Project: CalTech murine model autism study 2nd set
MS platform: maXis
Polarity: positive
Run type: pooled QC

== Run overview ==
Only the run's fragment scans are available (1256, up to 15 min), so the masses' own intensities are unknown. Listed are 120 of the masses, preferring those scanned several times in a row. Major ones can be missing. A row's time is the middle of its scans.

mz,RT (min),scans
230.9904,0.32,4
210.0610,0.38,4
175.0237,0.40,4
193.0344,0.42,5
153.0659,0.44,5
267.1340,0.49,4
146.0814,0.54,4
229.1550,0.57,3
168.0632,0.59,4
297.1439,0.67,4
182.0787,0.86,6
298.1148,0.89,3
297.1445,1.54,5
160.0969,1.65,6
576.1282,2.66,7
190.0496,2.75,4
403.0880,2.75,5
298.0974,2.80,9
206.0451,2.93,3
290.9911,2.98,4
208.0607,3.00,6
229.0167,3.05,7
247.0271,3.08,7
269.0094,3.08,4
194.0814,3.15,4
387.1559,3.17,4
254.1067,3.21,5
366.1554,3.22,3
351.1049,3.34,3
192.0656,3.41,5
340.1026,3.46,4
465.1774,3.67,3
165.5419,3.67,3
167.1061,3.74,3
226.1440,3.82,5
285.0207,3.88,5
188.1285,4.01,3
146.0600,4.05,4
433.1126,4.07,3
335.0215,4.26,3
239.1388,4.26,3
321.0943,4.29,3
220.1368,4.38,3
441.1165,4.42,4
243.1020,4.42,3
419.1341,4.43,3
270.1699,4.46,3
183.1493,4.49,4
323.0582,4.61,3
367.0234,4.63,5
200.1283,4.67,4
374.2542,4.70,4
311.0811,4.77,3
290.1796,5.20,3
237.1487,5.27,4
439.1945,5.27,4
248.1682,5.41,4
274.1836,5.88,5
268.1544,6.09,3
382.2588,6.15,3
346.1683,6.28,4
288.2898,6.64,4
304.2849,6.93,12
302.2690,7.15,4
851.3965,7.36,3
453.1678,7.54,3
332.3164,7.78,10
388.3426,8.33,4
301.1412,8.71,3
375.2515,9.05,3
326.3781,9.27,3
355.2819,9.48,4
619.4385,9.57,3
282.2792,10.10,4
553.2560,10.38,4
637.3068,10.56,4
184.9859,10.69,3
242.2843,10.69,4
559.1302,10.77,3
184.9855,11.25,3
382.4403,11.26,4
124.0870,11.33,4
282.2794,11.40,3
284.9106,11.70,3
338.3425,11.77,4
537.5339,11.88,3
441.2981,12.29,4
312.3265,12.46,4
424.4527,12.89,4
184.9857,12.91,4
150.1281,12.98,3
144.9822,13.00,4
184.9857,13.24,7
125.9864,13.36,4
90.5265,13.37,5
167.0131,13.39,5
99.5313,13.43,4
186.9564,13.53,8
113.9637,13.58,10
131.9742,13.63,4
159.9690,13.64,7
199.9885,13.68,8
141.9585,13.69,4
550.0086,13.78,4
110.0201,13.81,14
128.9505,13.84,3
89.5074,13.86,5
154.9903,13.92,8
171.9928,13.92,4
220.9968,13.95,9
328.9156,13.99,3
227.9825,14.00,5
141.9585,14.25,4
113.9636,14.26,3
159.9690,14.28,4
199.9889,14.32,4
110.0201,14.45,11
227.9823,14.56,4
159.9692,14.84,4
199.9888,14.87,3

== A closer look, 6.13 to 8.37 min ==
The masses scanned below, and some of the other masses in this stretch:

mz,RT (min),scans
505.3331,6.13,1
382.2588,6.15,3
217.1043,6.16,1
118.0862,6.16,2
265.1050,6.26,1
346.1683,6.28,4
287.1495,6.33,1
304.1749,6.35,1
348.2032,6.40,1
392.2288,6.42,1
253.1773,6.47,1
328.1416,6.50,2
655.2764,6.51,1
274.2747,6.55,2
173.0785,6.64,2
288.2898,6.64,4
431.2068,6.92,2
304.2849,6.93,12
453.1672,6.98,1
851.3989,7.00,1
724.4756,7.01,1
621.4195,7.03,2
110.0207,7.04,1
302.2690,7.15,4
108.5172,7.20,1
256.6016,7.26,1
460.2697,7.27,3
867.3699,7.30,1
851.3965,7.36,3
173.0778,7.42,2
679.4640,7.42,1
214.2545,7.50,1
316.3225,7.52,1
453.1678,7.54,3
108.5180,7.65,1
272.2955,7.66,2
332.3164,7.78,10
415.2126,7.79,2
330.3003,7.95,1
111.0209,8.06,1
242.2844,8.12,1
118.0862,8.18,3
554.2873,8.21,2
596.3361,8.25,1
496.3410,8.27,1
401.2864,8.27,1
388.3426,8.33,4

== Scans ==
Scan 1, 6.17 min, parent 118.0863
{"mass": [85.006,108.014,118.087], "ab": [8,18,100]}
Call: Ion formula probably C5H12NO2+. A better scan would help confirm this.

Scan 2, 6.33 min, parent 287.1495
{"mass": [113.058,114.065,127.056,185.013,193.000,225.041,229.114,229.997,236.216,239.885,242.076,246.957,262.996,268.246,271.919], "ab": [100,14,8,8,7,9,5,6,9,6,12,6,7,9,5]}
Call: Ion formula probably C14H23O6+. Another ion of the same compound would help confirm this.

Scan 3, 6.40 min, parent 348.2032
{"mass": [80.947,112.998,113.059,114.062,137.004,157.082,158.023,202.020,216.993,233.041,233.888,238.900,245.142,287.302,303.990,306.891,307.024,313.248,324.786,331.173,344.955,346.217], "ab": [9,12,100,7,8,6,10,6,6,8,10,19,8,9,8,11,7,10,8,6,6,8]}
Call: Ion formula probably C16H30NO7+.

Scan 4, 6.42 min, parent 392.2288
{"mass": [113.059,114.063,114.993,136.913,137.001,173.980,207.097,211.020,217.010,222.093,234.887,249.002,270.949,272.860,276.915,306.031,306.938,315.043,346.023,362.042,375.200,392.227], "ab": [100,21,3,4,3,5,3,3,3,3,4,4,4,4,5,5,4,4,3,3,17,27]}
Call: Ion formula probably C18H34NO8+. Estimated probability 0.58.
Peak assignments: 113.059 = C6H9O2+; 375.200 = C18H31O8+ loss of NH3; 392.227 = C18H34NO8+ precursor

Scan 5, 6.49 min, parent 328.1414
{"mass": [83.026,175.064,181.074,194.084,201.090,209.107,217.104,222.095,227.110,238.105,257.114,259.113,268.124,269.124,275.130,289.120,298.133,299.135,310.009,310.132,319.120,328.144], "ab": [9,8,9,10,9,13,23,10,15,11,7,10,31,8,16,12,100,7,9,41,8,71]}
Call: Precursor loses H2O to 310.132. No confident formula. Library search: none.

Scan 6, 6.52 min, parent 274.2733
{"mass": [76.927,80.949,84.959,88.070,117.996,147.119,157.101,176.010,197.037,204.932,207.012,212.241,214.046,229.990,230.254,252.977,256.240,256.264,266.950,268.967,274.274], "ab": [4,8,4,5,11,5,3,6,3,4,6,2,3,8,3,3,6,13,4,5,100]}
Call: Ion formula probably C16H36NO2+. A better scan would help confirm this.

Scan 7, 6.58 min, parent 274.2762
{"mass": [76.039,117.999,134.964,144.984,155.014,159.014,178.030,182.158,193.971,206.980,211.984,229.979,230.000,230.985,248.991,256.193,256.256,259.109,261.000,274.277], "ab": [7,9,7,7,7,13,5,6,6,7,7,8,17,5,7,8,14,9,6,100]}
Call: Ion formula probably C16H36NO2+. A better scan would help confirm this.

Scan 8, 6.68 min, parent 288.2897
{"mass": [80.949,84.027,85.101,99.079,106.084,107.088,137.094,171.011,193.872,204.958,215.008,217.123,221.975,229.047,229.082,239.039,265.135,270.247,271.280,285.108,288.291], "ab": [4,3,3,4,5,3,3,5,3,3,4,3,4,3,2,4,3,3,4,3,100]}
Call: Ion formula probably C17H38NO2+.

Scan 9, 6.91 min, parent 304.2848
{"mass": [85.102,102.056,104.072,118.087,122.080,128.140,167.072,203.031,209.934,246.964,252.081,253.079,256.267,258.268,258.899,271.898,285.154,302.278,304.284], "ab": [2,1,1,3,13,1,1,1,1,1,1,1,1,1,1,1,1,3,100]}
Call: Ion formula probably C17H38NO3+. A better scan would help confirm this. Estimated probability 0.79.
Peak assignments: 85.102 = C6H13+; 102.056 = C4H8NO2+; 104.072 = C4H10NO2+; 118.087 = C5H12NO2+ loss of C12H26O; 122.080 = C4H12NO3+ loss of C13H26; 304.284 = C17H38NO3+ precursor

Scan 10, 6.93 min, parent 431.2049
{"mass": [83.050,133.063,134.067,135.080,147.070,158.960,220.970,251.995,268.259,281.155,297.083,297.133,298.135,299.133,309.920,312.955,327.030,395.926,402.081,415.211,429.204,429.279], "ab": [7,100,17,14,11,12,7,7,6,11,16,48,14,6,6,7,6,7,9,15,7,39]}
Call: Ion formula probably C24H31O7+. A better scan would help confirm this.

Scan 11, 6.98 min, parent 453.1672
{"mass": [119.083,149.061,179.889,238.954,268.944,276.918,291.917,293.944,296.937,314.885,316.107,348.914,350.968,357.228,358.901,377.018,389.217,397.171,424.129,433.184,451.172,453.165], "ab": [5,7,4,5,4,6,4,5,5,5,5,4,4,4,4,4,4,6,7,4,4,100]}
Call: Ion formula probably C24H30KO6+. Another ion of the same compound would help confirm this.

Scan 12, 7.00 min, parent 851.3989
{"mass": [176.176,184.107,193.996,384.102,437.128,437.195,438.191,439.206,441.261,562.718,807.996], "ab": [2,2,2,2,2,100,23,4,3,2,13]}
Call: Ion formula probably C48H60NaO12+. Estimated probability 0.79.
Peak assignments: 438.191 = C22H30O9+•

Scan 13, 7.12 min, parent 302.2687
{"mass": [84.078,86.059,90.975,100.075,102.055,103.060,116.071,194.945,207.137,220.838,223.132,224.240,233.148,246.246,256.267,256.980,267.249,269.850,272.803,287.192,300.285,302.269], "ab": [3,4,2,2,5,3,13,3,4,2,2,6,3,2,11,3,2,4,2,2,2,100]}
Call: Ion C17H36NO3+, likely [M+H]+ of C17H35NO3; structure open.

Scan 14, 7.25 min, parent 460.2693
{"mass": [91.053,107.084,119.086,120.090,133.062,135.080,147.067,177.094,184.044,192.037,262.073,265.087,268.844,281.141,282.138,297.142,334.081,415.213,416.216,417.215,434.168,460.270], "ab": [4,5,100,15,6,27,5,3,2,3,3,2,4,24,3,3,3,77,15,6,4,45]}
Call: Ion formula probably C26H38NO6+. Estimated probability 0.59.
Peak assignments: 119.086 = C9H11+; 135.080 = C9H11O+; 147.067 = C6H11O4+; 281.141 = C18H19NO2+•; 415.213 = C24H31O6+ loss of C2H7N; 460.270 = C26H38NO6+ precursor

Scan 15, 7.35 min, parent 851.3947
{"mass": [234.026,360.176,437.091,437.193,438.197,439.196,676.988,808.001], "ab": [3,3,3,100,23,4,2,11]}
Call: Ion formula probably C48H60NaO12+. Estimated probability 0.79.

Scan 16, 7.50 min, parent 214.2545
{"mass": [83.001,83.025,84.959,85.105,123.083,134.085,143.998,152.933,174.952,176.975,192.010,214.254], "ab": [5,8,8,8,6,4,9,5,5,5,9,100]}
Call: Ion formula probably C14H32N+. A better scan would help confirm this.

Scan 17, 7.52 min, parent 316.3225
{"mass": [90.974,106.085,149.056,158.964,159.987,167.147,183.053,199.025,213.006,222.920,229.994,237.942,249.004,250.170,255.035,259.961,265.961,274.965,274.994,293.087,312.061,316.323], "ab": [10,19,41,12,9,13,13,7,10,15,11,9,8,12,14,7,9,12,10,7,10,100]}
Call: Ion formula probably C19H42NO2+. A better scan would help confirm this. Some main peaks are unassigned, so the spectrum may be mixed.

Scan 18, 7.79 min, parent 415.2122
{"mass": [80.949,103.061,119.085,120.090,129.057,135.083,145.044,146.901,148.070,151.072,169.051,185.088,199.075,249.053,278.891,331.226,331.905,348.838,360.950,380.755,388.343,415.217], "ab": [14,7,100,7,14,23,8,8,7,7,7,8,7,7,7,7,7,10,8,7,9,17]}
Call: Ion C24H31O6+, likely [M+H]+ of C24H30O6; structure open. Estimated probability 0.75.
Peak assignments: 119.085 = C9H11+; 169.051 = C8H9O4+; 199.075 = C13H11O2+; 331.226 = C21H31O3+ loss of C3O3; 415.217 = C24H31O6+ precursor

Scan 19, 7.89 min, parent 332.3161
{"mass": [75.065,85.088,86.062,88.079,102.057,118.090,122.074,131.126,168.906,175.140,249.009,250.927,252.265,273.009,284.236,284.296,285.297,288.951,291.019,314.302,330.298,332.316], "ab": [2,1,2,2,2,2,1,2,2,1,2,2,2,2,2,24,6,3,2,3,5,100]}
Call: Ion formula probably C19H42NO3+. Estimated probability 0.86.
Peak assignments: 284.296 = C18H38NO+ loss of CH4O2; 332.316 = C19H42NO3+ precursor

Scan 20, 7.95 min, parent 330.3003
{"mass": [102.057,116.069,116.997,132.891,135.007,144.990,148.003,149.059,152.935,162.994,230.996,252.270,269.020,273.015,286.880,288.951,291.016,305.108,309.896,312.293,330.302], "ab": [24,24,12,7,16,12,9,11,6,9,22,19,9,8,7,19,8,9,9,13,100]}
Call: Ion formula probably C19H40NO3+.

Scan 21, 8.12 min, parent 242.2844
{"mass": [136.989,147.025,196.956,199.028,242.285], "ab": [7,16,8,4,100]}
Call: The ion is C16H36N+.

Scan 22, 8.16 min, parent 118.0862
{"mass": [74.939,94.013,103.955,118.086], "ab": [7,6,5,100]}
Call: The ion is C5H12NO2+.

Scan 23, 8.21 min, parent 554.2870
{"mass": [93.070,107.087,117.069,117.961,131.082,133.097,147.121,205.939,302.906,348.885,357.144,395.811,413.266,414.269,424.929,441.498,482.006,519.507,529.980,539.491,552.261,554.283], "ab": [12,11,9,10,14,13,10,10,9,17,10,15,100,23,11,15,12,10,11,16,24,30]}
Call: Precursor loses C2H8NO4P to 413.266. No confident formula. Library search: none.

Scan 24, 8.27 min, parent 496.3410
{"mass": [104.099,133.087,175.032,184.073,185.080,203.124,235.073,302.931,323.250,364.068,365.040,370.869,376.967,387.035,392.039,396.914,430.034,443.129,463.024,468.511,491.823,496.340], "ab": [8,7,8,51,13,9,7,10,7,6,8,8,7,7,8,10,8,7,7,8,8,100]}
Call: Ion formula probably C24H51NO7P+.

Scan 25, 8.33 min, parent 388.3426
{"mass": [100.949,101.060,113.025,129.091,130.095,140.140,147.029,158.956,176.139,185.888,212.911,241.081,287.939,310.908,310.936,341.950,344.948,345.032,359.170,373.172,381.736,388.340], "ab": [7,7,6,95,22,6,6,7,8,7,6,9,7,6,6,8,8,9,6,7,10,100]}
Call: Ion formula probably C22H46NO4+. Estimated probability 0.69.
Peak assignments: 101.060 = C5H9O2+; 129.091 = C7H13O2+; 388.340 = C22H46NO4+ precursor

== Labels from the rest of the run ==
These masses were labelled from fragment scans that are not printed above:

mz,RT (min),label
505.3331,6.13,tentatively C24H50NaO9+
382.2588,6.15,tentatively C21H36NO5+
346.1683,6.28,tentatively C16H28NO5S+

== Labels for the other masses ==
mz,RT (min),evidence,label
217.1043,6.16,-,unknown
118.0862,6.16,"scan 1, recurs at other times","tentatively C5H12NO2+ (perhaps background, or a peak's tail)"
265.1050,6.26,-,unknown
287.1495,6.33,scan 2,tentatively C14H23O6+
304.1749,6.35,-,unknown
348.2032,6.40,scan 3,tentatively C16H30NO7+
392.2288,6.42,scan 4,tentatively C18H34NO8+
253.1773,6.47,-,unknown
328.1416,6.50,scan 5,unknown
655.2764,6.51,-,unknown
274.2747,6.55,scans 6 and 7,tentatively C16H36NO2+
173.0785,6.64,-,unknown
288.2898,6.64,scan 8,tentatively C17H38NO2+
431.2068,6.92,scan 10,tentatively C24H31O7+
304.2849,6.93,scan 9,tentatively C17H38NO3+
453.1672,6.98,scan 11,tentatively C24H30KO6+
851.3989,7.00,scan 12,tentatively C48H60NaO12+
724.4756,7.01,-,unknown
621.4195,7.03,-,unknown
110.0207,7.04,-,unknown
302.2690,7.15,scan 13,probably C17H35NO3 [M+H]+
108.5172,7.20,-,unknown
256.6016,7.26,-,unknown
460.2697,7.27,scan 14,tentatively C26H38NO6+
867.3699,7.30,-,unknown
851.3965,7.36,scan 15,tentatively C48H60NaO12+
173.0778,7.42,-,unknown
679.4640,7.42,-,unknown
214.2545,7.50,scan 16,tentatively C14H32N+
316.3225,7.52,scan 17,tentatively C19H42NO2+ (the spectrum may be mixed)
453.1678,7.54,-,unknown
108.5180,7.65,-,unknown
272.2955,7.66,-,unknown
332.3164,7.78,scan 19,tentatively C19H42NO3+
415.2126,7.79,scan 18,probably C24H30O6 [M+H]+
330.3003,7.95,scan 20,tentatively C19H40NO3+
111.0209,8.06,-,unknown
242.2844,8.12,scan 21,probably C16H36N+
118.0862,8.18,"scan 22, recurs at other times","probably C5H12NO2+ (perhaps background, or a peak's tail)"
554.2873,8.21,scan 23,unknown
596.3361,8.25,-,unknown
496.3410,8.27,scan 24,tentatively C24H51NO7P+
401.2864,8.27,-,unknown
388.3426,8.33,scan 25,tentatively C22H46NO4+